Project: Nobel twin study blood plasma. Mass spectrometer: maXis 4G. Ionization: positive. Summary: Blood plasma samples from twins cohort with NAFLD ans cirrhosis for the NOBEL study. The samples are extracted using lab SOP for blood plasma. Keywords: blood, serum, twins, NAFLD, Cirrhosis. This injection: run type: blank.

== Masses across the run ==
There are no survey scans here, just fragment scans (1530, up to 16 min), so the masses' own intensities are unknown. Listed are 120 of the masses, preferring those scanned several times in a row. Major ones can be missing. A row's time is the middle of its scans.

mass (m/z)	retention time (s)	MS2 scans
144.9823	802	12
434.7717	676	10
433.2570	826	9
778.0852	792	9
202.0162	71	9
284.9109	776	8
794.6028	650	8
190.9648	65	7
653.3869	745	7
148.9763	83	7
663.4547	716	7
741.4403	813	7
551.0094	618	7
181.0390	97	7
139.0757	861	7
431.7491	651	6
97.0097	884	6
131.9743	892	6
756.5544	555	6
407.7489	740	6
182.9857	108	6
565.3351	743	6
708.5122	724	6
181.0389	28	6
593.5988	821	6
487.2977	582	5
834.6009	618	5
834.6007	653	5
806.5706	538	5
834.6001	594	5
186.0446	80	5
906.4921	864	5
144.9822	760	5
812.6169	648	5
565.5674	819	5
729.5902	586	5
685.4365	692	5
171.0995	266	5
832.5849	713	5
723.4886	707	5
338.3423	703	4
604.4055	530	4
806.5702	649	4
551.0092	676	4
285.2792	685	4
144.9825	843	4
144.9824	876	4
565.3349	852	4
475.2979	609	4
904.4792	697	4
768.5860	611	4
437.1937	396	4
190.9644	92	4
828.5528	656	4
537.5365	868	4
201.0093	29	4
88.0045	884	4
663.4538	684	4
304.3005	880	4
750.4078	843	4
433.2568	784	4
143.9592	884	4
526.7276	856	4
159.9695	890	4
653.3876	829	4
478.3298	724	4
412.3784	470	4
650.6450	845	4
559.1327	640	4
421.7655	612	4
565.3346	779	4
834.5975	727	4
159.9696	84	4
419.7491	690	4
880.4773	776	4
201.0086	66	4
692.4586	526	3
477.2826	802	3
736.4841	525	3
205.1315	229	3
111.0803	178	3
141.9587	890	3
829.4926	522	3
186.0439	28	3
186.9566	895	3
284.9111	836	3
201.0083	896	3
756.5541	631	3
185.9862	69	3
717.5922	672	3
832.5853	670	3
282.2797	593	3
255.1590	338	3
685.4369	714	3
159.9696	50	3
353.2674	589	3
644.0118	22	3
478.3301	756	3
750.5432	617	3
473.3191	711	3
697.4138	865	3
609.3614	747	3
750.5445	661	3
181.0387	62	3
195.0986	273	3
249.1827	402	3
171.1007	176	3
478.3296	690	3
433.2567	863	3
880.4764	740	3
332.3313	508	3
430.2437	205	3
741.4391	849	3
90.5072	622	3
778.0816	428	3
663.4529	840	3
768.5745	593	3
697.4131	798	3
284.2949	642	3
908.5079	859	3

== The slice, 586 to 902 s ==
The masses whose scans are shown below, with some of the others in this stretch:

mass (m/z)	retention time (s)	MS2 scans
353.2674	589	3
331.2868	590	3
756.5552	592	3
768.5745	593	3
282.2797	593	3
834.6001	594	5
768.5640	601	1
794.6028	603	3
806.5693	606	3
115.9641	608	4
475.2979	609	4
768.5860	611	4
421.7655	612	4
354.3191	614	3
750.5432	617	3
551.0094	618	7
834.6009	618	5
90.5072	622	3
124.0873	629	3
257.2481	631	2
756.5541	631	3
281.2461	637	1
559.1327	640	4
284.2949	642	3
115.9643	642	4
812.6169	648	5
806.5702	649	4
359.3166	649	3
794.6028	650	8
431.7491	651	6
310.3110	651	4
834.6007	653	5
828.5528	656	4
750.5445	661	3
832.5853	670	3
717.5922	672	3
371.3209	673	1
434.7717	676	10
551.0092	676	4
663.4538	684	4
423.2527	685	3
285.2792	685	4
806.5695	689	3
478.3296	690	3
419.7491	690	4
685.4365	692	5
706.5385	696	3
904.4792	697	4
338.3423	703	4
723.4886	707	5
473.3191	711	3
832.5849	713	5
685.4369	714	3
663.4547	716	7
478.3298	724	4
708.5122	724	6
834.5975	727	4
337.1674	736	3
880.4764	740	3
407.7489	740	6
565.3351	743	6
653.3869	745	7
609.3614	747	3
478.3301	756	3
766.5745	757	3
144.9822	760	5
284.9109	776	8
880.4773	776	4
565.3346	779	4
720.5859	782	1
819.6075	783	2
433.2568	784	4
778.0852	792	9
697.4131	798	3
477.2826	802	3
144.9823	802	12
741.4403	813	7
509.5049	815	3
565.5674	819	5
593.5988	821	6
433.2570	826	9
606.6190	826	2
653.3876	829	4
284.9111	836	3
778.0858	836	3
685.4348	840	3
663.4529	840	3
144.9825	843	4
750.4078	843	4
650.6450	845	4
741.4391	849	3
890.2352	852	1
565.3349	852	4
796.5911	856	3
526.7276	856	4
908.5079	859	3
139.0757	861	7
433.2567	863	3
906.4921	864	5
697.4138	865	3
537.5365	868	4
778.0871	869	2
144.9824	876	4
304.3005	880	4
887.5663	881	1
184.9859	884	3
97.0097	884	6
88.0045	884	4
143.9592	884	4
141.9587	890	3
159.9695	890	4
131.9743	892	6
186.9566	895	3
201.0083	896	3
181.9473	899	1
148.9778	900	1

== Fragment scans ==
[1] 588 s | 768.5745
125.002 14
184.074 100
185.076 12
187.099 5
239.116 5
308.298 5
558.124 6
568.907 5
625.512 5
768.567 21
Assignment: Ion formula probably C40H83NO10P+. Estimated probability 0.57.
Peak formulas, by exact mass:
768.567 C40H83NO10P+ precursor
184.074 C5H15NO4P+

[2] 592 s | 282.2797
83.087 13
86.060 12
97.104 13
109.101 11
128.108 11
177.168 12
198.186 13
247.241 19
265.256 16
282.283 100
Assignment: Not annotated.

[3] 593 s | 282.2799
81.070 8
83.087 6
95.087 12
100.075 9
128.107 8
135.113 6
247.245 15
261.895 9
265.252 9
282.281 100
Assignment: The ion is C18H36NO+.

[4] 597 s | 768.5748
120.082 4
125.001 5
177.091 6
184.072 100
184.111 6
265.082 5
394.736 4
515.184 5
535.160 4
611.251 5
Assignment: Ion formula probably C40H83NO10P+. Estimated probability 0.57.
Peak formulas, by exact mass:
184.111 C6H19NO3P+
184.072 C5H15NO4P+
177.091 C11H13O2+

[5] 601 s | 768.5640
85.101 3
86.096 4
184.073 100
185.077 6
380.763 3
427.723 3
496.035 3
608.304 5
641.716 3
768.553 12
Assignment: Ion formula probably C42H79N3O7P+. Estimated probability 0.59.
Peak formulas, by exact mass:
184.073 C5H15NO4P+

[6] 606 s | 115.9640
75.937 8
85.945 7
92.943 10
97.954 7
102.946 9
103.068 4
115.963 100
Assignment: Reads as inorganic or metal-containing ion. Estimated probability 0.65.

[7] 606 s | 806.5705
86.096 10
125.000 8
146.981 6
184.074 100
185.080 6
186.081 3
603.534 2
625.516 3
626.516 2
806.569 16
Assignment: Probably PC 38:6, C46H80NO8P, as [M+H]+. Estimated probability 0.81.
Peak formulas, by exact mass:
806.569 C46H81NO8P+ precursor
185.080 C9H13O4+
184.074 C5H15NO4P+
125.000 C2H6O4P+
86.096 C5H12N+

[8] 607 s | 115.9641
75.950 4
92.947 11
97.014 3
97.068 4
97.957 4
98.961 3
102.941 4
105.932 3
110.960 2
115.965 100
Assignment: Reads as inorganic or metal-containing ion. Estimated probability 0.65.

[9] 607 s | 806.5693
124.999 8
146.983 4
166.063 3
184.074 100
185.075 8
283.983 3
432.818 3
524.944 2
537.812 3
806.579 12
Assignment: Ion C46H81NO8P+, likely [M+H]+ of C46H80NO8P; structure open. Estimated probability 0.89. Class: Glycerophospholipids.
Peak formulas, by exact mass:
806.579 C46H81NO8P+ precursor
184.074 C5H15NO4P+
124.999 C2H6O4P+

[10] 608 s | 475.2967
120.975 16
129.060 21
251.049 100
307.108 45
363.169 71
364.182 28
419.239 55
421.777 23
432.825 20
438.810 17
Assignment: Ion formula probably C28H44O4P+.

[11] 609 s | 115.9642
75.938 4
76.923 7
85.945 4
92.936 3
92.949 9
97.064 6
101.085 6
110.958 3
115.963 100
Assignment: Reads as inorganic or metal-containing ion. Estimated probability 0.65.

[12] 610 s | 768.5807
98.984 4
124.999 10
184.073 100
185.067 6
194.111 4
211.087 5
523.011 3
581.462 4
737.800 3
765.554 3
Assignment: Ion formula probably C44H81NO7P+. Estimated probability 0.88. Class: Glycerophospholipids. What was isolated is the M+2 isotope of that ion.

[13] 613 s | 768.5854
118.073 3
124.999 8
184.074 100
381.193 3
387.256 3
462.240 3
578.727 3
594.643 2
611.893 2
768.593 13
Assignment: Probably PC O-36:4, C44H82NO7P, as [M+H]+. A better scan would help confirm this. Estimated probability 0.72.
Peak formulas, by exact mass:
768.593 C44H83NO7P+ precursor
184.074 C5H15NO4P+
124.999 C2H6O4P+

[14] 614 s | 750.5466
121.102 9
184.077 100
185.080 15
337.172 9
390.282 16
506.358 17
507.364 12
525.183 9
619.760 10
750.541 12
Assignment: The ion is C43H77NO7P+. A better scan would help confirm this.

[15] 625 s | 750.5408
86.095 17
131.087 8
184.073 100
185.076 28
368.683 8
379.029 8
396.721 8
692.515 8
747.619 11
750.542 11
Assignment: Ion formula probably C43H77NO7P+. Estimated probability 0.74. Class: Glycerophospholipids.
Peak formulas, by exact mass:
750.542 C43H77NO7P+ precursor
184.073 C5H15NO4P+

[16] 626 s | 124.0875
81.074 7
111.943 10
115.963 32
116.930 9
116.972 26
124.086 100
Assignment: Reads as inorganic or metal-containing ion. Estimated probability 0.80.

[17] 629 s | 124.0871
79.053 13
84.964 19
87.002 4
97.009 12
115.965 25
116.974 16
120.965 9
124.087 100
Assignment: Ion formula probably C6H10N3+.

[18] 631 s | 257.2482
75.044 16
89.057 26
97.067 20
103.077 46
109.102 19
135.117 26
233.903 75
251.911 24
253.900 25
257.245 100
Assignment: Unassigned.

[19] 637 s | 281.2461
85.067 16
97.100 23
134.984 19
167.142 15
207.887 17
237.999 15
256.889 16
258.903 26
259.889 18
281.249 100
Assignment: The ion is C18H33O2+. A better scan would help confirm this. Some main peaks are unassigned, so the spectrum may be mixed.

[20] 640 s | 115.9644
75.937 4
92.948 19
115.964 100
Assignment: Reads as inorganic or metal-containing ion. A better scan would help confirm this. Estimated probability 0.75.

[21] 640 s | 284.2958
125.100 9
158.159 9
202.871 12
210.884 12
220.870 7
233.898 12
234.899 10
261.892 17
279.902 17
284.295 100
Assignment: Ion formula probably C18H38NO+. A better scan would help confirm this.

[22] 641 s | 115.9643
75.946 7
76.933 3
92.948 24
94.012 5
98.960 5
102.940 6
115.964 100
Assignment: Reads as inorganic or metal-containing ion. Estimated probability 0.80.

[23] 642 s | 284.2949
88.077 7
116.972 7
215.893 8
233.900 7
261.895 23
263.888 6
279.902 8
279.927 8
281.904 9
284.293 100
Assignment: No confident match or formula.

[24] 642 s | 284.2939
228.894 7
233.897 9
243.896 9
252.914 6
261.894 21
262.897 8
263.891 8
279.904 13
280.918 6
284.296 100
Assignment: Ion formula probably C18H38NO+.

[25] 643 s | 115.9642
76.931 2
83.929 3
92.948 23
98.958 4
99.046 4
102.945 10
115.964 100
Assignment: Reads as inorganic or metal-containing ion. Estimated probability 0.80.

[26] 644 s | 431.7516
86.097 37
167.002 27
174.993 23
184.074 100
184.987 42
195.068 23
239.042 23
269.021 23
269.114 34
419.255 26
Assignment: Unassigned.

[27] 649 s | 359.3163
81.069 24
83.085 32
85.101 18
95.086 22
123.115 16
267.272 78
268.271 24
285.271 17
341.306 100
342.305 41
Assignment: Tentatively the lipid MG 18:0 (C21H42O4, [M+H]+). Some main peaks are unassigned, so the spectrum may be mixed.

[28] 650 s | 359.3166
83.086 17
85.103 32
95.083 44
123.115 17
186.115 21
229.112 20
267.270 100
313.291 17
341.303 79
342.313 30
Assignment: The ion is C21H43O4+. Some main peaks are unassigned, so the spectrum may be mixed.

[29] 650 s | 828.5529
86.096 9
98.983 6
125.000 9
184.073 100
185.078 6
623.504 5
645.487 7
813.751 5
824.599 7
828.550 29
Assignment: Ion C48H79NO8P+, likely [M+H]+ of C48H78NO8P; structure open. Estimated probability 0.85. Class: Glycerophospholipids.
Peak formulas, by exact mass:
828.550 C48H79NO8P+ precursor
184.073 C5H15NO4P+
125.000 C2H6O4P+
86.096 C5H12N+

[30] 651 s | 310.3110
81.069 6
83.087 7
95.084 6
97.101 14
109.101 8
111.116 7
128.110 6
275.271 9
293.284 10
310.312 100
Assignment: Tentatively the lipid FA 20:1 amide (C20H39NO, [M+H]+).

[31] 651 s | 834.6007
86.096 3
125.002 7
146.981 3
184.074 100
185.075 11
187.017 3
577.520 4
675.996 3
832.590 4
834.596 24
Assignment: Ion formula probably C46H86NNaO8P+. Estimated probability 0.87. Class: Glycerophospholipids. This ion alone may not settle the call.
Peak formulas, by exact mass:
834.596 C46H86NNaO8P+ precursor
577.520 C37H69O4+

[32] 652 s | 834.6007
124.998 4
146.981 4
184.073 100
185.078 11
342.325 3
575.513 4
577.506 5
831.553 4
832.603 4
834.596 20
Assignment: Probably PC 40:6, C48H84NO8P, as [M+H]+. A better scan would help confirm this. Estimated probability 0.76.
Peak formulas, by exact mass:
834.596 C48H85NO8P+ precursor
184.073 C5H15NO4P+

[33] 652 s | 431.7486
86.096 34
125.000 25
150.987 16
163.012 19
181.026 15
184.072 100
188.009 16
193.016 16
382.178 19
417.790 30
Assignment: Unknown.

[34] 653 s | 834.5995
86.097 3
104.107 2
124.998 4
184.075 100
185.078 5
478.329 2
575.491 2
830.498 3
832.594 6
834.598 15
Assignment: The ion is C48H85NO8P+. A better scan would help confirm this.

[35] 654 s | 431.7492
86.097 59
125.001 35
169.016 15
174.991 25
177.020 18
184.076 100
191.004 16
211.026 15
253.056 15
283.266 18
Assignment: Unassigned.

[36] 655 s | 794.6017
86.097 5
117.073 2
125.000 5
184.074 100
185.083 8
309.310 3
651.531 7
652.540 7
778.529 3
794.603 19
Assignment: Ion formula probably C44H86NNaO7P+. Estimated probability 0.57. Class: Glycerophospholipids.
Peak formulas, by exact mass:
794.603 C44H86NNaO7P+ precursor
86.097 C5H12N+

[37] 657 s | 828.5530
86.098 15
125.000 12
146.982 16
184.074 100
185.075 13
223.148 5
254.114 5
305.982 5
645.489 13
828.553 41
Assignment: Probably PC 40:9, C48H78NO8P, as [M+H]+. Estimated probability 0.87.
Peak formulas, by exact mass:
828.553 C48H79NO8P+ precursor
254.114 C9H21NO5P+
223.148 C17H19+
184.074 C5H15NO4P+
125.000 C2H6O4P+

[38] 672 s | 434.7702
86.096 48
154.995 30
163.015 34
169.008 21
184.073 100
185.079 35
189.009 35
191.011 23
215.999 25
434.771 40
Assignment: No confident match or formula.

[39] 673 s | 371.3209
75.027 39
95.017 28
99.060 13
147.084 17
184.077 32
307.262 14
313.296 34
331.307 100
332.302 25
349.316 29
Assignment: Unknown.

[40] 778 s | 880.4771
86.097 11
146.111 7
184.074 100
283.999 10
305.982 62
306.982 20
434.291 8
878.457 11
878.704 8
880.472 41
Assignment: Not annotated.

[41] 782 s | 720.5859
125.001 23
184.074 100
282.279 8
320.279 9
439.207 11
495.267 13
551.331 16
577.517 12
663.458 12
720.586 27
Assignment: Ion formula probably C40H83NO7P+. A better scan would help confirm this.

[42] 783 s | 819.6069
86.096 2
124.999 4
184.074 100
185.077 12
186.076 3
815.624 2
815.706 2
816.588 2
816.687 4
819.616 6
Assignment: Tentatively the lipid PC O-40:7 (C48H84NO7P, [M+H]+). What was isolated is the M+1 isotope of that ion. Estimated probability 0.52.

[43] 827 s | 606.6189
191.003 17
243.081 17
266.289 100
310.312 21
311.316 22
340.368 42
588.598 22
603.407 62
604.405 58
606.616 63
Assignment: Ion formula probably C40H80NO2+. A better scan would help confirm this. Some main peaks are unassigned, so the spectrum may be mixed.

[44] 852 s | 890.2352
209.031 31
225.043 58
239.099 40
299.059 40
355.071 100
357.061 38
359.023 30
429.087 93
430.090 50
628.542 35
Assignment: Not annotated.

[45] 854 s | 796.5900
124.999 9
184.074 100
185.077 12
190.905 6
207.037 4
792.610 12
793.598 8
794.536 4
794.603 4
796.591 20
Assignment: The ion is C45H83NO8P+. A better scan would help confirm this.

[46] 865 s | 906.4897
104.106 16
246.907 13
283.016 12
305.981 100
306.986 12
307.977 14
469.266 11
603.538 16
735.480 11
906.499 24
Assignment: No confident match or formula.

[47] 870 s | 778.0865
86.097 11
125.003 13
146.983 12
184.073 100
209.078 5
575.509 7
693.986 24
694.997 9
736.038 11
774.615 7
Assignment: Losses from the precursor: C3H6 to 736.038.

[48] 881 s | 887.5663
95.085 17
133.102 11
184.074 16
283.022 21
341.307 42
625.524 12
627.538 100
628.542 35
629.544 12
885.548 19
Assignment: Tentatively the lipid PI 38:4 (C47H83O13P, [M+H]+). This ion alone may not settle the call. Estimated probability 0.68.
Peak formulas, by exact mass:
627.538 C41H71O4+
283.022 C8H12O9P+
95.085 C7H11+

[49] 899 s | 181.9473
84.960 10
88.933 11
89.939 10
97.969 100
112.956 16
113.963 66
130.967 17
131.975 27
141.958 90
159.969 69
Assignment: Reads as inorganic or metal-containing ion. Estimated probability 0.80.

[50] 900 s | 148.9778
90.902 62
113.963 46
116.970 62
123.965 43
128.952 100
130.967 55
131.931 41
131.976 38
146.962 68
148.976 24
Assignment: Reads as inorganic or metal-containing ion. Estimated probability 0.65.

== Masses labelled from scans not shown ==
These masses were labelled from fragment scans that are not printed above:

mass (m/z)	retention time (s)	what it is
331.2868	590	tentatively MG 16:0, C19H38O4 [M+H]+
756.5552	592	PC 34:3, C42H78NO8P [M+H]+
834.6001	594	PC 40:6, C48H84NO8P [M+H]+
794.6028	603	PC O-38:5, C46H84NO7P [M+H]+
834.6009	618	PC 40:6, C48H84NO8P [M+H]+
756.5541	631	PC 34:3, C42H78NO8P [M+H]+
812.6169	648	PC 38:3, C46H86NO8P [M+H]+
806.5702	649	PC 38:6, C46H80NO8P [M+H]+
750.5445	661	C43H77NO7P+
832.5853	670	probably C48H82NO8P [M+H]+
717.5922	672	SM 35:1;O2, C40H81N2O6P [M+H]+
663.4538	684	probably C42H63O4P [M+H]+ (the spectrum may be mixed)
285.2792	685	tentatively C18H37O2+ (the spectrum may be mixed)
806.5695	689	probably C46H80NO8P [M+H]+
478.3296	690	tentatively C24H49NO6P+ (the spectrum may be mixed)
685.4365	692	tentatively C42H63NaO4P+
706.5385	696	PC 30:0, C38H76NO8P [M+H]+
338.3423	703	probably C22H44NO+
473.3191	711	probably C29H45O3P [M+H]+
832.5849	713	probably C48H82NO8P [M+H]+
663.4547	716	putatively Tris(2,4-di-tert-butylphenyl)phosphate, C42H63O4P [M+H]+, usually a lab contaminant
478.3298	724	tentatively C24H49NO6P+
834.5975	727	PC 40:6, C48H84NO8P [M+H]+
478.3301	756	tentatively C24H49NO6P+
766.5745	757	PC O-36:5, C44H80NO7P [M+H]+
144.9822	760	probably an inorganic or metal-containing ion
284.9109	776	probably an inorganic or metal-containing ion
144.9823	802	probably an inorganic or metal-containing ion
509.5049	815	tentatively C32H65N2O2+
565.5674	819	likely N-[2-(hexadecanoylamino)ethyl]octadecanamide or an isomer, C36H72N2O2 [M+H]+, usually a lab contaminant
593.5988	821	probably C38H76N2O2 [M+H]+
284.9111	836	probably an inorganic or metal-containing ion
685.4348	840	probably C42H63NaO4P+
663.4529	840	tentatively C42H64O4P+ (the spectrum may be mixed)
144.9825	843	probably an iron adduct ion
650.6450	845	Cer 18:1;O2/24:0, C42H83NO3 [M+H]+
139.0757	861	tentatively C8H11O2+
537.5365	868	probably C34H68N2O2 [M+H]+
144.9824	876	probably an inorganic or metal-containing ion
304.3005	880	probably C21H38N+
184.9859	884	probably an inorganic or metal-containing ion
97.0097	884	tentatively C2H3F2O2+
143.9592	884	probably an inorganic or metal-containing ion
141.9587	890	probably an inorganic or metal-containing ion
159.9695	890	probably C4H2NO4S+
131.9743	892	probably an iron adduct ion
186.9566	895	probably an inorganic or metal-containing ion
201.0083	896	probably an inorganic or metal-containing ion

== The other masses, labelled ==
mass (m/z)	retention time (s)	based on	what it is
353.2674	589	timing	probably [M+Na]+ of the molecule that gives 331.2868 (tentatively MG 16:0)
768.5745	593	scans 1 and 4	tentatively C40H83NO10P+
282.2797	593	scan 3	probably C18H36NO+
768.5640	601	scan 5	tentatively C42H79N3O7P+
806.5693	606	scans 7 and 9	likely PC 38:6, C46H80NO8P [M+H]+
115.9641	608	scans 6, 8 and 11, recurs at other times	probably an inorganic or metal-containing ion (perhaps background, or a peak's tail)
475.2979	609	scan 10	tentatively C28H44O4P+
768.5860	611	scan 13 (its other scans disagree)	likely PC O-36:4, C44H82NO7P [M+H]+
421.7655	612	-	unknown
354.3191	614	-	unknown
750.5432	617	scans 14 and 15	probably C43H77NO7P+
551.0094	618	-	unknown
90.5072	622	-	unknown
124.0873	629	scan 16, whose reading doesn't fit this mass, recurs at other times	unknown (perhaps background, or a peak's tail)
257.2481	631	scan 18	unknown
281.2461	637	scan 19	probably C18H33O2+ (the spectrum may be mixed)
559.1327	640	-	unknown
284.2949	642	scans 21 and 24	tentatively C18H38NO+
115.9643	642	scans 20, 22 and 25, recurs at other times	probably an inorganic or metal-containing ion (perhaps background, or a peak's tail)
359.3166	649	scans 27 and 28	tentatively MG 18:0, C21H42O4 [M+H]+ (the spectrum may be mixed)
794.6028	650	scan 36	tentatively C44H86NNaO7P+
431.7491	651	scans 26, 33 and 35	unknown
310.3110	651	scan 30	tentatively FA 20:1 amide, C20H39NO [M+H]+
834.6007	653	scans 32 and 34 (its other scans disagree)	likely PC 40:6, C48H84NO8P [M+H]+
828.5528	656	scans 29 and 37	likely PC 40:9, C48H78NO8P [M+H]+
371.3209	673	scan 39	unknown
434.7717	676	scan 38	unknown
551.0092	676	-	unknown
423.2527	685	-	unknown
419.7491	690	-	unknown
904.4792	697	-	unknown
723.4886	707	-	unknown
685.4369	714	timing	probably [M+Na]+ of the molecule that gives 663.4547 (putatively Tris(2,4-di-tert-butylphenyl)phosphate), usually a lab contaminant
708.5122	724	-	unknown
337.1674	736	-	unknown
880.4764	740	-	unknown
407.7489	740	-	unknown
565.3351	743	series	probably a PEG-type polymer or detergent, in a series 44.026 Da apart in neutral mass
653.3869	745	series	probably a PEG-type polymer or detergent, in a series 44.026 Da apart in neutral mass
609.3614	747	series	probably a PEG-type polymer or detergent, in a series 44.026 Da apart in neutral mass
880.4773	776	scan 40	unknown
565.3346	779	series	probably a PEG-type polymer or detergent, in a series 44.026 Da apart in neutral mass
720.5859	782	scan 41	tentatively C40H83NO7P+
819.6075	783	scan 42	perhaps an isotope peak of C48H85NO7P+
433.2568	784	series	probably a PEG-type polymer or detergent, in a series 44.026 Da apart in neutral mass
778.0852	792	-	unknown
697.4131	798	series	probably a PEG-type polymer or detergent, in a series 44.026 Da apart in neutral mass
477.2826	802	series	probably a PEG-type polymer or detergent, in a series 44.026 Da apart in neutral mass
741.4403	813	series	probably a PEG-type polymer or detergent, in a series 44.026 Da apart in neutral mass
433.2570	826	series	probably a PEG-type polymer or detergent, in a series 44.026 Da apart in neutral mass
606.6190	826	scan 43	tentatively C40H80NO2+ (the spectrum may be mixed)
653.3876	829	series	probably a PEG-type polymer or detergent, in a series 44.026 Da apart in neutral mass
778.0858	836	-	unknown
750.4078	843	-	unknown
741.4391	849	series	probably a PEG-type polymer or detergent, in a series 44.026 Da apart in neutral mass
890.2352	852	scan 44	unknown
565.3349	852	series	probably a PEG-type polymer or detergent, in a series 44.026 Da apart in neutral mass
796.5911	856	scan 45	probably C45H83NO8P+
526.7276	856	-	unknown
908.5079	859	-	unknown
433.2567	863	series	probably a PEG-type polymer or detergent, in a series 44.026 Da apart in neutral mass
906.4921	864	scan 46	unknown
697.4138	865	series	probably a PEG-type polymer or detergent, in a series 44.026 Da apart in neutral mass
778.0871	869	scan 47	unknown
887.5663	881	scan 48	tentatively PI 38:4, C47H83O13P [M+H]+
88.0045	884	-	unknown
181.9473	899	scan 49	probably an inorganic or metal-containing ion
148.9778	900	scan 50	probably an inorganic or metal-containing ion

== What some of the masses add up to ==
- At 590 s, 2 masses probably come from one molecule, tentatively MG 16:0 (C19H38O4): 331.2868 [M+H]+ and 353.2674 [M+Na]+.
- At 716 s, 2 masses probably come from one molecule, putatively Tris(2,4-di-tert-butylphenyl)phosphate (C42H63O4P), usually a lab contaminant: 663.4547 [M+H]+ and 685.4369 [M+Na]+.